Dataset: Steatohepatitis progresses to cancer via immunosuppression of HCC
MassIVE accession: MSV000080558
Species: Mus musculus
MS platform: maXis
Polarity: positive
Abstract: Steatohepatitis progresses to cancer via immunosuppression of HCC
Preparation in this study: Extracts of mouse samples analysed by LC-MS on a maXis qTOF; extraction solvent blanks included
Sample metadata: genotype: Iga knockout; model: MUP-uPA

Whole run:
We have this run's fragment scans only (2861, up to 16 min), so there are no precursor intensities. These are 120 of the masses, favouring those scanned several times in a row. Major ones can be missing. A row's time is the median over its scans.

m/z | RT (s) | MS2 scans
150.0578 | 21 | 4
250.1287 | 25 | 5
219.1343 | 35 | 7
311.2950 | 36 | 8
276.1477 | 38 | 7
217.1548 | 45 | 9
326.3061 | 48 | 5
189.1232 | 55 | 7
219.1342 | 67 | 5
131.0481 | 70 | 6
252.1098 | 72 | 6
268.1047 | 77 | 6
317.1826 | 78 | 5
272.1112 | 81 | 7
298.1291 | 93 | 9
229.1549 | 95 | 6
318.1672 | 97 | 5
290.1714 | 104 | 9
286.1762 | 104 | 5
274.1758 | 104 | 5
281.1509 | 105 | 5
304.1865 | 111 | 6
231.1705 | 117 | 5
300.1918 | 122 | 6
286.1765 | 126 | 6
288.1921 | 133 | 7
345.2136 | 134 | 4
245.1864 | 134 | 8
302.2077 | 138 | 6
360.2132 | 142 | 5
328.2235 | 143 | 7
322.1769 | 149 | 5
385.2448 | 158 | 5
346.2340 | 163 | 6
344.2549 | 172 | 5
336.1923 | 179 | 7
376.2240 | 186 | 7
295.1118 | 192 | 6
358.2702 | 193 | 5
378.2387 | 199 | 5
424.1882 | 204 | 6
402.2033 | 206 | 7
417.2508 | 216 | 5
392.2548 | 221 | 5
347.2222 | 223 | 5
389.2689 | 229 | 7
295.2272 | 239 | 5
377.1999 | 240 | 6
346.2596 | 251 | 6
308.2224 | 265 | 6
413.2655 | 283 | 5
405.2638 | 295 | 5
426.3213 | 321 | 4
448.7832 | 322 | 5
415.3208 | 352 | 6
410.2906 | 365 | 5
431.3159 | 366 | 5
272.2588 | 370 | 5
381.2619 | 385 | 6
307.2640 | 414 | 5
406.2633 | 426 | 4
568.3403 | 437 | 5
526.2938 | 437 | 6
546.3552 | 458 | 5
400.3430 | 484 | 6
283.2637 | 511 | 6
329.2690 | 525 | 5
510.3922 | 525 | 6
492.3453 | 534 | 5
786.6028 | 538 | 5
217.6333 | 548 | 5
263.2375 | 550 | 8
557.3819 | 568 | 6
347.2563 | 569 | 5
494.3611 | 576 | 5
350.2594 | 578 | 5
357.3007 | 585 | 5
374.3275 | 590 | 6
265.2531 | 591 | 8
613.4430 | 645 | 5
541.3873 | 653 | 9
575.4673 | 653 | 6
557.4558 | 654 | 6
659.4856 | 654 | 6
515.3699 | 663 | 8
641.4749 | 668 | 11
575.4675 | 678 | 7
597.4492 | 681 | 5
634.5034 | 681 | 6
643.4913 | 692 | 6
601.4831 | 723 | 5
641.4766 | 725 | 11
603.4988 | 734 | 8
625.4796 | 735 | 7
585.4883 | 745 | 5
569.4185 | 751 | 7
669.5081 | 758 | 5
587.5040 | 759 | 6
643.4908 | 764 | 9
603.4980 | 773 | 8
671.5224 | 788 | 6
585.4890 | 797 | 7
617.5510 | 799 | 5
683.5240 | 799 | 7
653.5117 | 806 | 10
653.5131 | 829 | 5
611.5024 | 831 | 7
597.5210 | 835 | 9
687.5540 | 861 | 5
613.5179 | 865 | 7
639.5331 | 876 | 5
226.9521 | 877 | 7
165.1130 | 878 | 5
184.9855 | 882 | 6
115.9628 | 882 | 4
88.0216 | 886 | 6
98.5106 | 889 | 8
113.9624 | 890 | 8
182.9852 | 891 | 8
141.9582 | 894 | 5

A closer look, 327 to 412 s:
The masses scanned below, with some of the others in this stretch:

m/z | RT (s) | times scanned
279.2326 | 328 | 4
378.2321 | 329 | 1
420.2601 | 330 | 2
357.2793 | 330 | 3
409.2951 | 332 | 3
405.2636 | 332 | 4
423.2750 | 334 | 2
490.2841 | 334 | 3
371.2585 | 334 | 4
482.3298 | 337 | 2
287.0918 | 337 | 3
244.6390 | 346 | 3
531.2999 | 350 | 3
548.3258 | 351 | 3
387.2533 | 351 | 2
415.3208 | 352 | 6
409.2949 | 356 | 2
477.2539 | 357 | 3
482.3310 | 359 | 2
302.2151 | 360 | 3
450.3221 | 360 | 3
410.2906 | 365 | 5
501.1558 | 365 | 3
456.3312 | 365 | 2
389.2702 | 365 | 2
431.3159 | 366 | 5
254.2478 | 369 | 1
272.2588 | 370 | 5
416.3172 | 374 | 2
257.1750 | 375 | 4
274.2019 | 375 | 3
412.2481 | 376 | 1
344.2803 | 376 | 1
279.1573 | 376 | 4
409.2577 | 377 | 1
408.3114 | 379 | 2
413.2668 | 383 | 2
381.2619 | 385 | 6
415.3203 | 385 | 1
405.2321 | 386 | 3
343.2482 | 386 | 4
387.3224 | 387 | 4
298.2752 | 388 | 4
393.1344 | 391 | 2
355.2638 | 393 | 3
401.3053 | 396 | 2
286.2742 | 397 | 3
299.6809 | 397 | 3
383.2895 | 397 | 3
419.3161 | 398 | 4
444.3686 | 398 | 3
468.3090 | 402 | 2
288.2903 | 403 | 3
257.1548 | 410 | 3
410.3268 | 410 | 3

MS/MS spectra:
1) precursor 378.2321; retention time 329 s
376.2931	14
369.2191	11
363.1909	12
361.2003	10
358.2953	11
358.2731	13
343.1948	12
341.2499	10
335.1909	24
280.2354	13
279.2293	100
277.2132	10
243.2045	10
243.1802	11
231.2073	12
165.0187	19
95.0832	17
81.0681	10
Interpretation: No annotation.

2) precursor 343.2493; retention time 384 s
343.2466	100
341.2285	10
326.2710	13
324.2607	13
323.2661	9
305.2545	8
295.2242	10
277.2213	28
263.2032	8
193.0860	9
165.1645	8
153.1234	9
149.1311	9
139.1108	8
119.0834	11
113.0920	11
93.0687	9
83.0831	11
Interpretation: Low-mass fragments fit 149.1311 C11H17+, 93.0687 C7H9+.

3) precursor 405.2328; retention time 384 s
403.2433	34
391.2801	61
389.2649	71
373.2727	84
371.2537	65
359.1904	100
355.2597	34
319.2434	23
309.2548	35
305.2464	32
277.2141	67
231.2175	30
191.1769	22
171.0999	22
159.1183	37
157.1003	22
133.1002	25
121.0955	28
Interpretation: Low-mass fragments fit 157.1003 C12H13+, 133.1002 C10H13+.

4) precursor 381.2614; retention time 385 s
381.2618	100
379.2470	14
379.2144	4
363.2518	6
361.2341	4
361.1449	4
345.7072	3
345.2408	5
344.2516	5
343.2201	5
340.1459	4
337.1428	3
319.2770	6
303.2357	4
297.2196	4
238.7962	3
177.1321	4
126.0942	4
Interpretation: Unassigned.

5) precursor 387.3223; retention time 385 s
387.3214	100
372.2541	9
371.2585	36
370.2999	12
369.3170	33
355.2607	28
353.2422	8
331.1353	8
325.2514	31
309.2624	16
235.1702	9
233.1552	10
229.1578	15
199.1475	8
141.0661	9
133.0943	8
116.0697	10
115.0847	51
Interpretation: The ion is C21H43N2O4+. A better scan would help confirm this.

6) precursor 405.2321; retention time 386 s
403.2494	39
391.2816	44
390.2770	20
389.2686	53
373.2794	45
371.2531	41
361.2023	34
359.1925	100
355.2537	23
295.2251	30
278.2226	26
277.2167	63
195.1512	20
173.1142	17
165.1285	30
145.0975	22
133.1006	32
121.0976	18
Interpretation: Low-mass fragments fit 133.1006 C10H13+.

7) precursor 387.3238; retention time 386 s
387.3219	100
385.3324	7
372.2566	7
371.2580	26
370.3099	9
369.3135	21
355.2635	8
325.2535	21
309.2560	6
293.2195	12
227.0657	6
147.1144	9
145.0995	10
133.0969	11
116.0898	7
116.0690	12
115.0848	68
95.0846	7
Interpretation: The ion is C21H43N2O4+. A better scan would help confirm this.

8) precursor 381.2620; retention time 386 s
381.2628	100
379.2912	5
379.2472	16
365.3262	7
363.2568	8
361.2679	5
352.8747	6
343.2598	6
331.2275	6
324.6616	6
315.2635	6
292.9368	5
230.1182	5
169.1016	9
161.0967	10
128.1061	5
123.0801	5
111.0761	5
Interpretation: Ion formula probably C22H37O5+. A better scan would help confirm this.

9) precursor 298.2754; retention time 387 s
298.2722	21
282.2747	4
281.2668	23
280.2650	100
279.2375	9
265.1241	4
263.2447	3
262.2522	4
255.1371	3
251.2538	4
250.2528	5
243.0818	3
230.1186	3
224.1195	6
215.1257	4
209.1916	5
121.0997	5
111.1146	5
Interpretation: The ion is C18H36NO2+. A better scan would help confirm this.

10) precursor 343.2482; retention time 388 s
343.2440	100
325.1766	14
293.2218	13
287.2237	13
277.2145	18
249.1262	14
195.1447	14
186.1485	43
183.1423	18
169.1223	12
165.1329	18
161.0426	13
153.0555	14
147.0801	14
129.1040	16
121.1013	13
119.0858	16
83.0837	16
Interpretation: Low-mass fragments fit 169.1223 C10H17O2+, 121.1013 C9H13+.

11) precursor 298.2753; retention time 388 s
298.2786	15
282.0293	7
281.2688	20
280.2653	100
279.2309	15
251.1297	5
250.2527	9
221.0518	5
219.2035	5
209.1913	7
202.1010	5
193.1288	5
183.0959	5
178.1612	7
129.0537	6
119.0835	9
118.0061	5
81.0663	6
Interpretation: Ion formula probably C18H36NO2+.

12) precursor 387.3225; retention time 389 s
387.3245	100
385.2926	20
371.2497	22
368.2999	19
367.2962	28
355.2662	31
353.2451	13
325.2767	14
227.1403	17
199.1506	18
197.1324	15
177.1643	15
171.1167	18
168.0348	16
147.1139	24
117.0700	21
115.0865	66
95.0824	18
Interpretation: Low-mass fragments fit 171.1167 C13H15+, 117.0700 C9H9+, 115.0865 C5H11N2O+.

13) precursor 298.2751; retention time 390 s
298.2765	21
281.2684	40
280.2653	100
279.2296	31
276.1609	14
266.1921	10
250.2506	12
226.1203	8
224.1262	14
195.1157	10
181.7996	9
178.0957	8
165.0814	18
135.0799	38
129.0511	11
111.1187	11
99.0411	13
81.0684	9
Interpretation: Ion formula probably C18H36NO2+.

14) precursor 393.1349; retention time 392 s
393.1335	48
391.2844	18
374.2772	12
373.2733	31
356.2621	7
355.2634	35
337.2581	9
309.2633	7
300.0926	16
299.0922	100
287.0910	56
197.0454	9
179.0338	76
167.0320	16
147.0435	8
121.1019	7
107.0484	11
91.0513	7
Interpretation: Ion formula probably C23H21O6+. A better scan would help confirm this.

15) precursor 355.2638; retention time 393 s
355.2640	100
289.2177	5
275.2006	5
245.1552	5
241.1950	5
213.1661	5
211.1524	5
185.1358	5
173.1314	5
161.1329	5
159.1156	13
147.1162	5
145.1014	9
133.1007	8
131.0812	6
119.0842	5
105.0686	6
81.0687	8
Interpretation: Low-mass fragments fit 173.1314 C13H17+, 159.1156 C12H15+, 147.1162 C11H15+, 133.1007 C10H13+, 131.0812 C5H11N2O2+, 119.0842 C9H11+, 105.0686 C8H9+.

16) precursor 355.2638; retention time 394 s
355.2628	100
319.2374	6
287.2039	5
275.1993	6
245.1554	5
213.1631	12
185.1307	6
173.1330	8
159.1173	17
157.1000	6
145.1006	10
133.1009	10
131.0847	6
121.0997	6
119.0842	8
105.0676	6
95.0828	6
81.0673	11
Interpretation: The ion is C24H35O2+. A better scan would help confirm this.

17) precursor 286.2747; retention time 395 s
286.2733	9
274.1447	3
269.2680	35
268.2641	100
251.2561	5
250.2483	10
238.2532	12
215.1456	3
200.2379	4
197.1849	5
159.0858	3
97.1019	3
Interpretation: The ion is C17H36NO2+. A better scan would help confirm this.

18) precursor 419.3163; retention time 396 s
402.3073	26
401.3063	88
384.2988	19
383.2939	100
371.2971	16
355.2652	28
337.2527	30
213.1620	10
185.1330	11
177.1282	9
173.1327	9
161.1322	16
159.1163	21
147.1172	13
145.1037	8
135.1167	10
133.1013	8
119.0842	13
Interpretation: The ion is C26H43O4+. A better scan would help confirm this.

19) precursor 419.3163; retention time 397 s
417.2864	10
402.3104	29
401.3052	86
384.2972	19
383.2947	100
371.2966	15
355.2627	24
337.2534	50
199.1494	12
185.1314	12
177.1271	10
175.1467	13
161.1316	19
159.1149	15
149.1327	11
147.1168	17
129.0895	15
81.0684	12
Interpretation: The ion is C26H43O4+. A better scan would help confirm this.

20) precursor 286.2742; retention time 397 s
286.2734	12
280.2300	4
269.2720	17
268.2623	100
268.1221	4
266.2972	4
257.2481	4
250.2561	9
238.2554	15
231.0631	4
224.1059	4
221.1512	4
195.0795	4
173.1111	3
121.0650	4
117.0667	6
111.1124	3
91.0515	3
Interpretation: Ion C17H36NO2+, likely [M+H]+ of C17H35NO2; structure open. Confidence 0.80.
Peak formulas, by exact mass: 268.2623 = C17H34NO+ loss of H2O | 286.2734 = precursor

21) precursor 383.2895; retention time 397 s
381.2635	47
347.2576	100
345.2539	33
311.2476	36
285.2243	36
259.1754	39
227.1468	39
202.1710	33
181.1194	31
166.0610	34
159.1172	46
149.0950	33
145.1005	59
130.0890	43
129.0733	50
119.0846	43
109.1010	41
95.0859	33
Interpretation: Low-mass fragments fit 145.1005 C11H13+, 119.0846 C9H11+, 109.1010 C8H13+.

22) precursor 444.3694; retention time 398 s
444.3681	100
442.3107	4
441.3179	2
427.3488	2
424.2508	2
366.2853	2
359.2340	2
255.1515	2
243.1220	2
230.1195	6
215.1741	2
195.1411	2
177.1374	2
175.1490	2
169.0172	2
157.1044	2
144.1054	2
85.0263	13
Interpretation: The ion is C25H50NO5+. A better scan would help confirm this.

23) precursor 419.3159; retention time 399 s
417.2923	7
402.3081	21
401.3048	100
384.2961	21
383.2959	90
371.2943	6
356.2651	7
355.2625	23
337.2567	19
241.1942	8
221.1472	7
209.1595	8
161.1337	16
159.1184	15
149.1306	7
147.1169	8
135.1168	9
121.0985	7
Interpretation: The ion is C26H43O4+. A better scan would help confirm this.

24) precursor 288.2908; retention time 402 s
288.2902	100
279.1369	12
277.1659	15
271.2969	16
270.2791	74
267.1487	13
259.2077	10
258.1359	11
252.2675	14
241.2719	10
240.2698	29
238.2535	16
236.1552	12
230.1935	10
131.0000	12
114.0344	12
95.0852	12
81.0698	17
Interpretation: Precursor loses H2O to 270.2791, 2 H2O to 252.2675. Low-mass fragments fit 81.0698 C6H9+.

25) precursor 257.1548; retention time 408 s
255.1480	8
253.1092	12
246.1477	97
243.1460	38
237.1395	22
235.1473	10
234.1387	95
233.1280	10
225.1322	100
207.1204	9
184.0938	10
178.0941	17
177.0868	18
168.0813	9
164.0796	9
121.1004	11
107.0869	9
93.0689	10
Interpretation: Low-mass fragments fit 121.1004 C9H13+, 93.0689 C7H9+.

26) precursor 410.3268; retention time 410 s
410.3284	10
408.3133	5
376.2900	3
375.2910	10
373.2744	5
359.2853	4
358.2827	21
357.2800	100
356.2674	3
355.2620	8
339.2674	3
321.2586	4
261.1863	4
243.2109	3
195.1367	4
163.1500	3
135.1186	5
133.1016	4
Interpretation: The ion is C24H44NO4+. A better scan would help confirm this.

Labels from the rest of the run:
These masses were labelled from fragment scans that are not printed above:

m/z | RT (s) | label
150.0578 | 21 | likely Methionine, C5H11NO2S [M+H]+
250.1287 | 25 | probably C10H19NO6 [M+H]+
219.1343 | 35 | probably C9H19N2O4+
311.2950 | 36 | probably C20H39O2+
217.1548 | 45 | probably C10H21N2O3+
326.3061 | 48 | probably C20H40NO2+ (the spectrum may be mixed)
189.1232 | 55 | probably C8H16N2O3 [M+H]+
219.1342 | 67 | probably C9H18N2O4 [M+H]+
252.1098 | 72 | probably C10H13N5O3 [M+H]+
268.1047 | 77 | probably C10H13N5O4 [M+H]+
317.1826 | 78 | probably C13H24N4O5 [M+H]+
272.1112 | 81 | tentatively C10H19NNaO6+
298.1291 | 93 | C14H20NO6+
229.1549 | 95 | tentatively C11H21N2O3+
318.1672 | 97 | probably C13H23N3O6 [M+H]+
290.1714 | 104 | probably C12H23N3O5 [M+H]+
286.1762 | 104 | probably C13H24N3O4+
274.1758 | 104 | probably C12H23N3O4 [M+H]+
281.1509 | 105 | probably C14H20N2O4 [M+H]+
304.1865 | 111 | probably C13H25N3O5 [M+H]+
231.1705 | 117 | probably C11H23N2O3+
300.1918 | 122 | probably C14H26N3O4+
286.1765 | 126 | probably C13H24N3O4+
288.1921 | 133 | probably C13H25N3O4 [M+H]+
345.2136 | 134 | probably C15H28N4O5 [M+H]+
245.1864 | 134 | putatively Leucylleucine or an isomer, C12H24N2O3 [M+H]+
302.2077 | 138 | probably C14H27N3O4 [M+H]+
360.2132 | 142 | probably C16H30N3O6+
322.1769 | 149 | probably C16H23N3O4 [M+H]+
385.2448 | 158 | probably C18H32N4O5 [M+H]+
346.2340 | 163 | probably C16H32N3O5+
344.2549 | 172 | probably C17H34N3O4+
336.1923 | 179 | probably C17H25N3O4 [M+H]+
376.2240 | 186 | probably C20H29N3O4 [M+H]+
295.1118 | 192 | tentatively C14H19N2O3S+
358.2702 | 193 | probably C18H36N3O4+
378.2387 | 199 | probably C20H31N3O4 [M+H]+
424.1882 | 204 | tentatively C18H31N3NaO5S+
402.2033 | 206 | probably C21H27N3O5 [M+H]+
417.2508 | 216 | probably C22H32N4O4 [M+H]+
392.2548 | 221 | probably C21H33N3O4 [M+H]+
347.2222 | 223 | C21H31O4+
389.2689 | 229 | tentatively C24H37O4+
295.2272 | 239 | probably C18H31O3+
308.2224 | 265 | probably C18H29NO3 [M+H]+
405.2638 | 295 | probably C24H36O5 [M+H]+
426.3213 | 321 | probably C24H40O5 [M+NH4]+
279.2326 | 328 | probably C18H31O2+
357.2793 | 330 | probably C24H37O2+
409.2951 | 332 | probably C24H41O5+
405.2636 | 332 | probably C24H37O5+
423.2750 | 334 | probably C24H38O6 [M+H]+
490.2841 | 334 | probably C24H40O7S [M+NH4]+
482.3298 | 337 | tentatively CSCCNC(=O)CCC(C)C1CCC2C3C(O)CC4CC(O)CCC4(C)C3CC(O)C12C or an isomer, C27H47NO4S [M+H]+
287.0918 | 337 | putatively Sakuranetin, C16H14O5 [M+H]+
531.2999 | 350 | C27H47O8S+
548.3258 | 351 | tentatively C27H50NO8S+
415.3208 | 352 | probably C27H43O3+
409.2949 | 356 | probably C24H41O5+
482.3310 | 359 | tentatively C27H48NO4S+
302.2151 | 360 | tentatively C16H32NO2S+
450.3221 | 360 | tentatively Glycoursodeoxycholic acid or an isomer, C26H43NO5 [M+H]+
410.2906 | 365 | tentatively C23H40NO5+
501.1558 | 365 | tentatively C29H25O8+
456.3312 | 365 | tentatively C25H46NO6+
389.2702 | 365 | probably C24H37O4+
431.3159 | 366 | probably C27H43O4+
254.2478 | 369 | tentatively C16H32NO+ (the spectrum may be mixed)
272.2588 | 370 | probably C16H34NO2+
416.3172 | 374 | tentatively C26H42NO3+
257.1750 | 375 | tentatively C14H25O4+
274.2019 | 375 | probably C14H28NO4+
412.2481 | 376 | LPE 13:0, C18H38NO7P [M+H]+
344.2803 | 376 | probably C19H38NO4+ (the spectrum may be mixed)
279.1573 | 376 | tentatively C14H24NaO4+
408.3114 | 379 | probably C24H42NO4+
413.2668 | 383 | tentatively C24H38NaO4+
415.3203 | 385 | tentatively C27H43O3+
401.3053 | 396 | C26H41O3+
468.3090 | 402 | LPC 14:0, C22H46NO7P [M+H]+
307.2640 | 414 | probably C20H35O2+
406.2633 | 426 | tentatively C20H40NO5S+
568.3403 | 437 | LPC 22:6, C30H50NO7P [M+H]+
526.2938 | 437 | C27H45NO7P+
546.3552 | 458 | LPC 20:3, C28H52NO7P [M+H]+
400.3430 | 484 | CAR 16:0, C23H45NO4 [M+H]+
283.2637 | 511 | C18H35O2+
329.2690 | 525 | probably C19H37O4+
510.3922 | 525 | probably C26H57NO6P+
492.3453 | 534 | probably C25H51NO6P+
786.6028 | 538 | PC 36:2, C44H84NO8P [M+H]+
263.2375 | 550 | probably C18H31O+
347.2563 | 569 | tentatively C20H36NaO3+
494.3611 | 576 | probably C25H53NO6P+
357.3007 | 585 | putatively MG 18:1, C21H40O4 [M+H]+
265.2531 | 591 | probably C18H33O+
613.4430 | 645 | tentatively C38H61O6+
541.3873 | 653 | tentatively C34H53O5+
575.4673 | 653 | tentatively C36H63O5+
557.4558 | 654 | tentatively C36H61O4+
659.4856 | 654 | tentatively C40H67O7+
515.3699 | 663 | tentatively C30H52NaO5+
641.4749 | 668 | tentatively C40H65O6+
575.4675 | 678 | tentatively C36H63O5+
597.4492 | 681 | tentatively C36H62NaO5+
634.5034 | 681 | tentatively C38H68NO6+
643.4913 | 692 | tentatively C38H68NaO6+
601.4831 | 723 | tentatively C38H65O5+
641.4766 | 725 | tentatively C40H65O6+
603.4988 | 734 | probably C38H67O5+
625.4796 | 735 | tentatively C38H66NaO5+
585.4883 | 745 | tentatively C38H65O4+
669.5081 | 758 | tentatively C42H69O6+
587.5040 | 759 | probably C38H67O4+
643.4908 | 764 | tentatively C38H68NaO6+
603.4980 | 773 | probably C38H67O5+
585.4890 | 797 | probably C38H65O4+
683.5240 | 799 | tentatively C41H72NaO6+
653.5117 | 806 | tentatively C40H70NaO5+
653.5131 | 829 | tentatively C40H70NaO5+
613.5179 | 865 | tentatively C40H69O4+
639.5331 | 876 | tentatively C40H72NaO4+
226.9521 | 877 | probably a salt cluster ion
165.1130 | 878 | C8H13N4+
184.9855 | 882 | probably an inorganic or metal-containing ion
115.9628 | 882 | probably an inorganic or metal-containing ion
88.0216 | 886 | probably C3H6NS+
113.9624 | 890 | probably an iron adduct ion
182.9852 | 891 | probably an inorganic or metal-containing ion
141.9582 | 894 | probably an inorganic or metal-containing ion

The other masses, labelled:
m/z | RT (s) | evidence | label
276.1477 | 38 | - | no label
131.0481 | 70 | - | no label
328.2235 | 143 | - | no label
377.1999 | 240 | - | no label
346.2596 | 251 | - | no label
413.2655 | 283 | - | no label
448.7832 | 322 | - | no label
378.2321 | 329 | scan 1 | no label
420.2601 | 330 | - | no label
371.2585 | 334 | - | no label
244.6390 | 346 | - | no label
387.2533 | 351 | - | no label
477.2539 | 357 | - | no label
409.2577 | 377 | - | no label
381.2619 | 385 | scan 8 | tentatively C22H37O5+
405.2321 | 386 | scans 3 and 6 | no label
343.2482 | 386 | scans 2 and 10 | no label
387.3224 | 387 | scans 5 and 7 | probably C21H43N2O4+
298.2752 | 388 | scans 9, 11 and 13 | probably C18H36NO2+
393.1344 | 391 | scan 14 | tentatively C23H21O6+
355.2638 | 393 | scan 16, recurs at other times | probably C24H35O2+ (perhaps background, or a peak's tail)
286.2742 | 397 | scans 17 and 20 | probably C17H35NO2 [M+H]+
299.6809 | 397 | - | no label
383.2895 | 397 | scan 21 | no label
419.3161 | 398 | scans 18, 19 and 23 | probably C26H43O4+
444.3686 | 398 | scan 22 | probably C25H50NO5+
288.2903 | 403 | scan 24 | no label
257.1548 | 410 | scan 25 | no label
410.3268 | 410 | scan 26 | probably C24H44NO4+
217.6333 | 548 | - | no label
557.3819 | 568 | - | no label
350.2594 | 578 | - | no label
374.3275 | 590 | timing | probably [M+NH4]+ of the molecule that gives 357.3007 (putatively MG 18:1)
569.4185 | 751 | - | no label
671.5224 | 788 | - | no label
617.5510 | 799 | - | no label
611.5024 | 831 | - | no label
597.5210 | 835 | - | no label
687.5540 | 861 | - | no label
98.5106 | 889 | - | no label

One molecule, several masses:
- At 585 s, 2 masses probably come from one molecule, putatively MG 18:1 (C21H40O4): 357.3007 [M+H]+ and 374.3275 [M+NH4]+.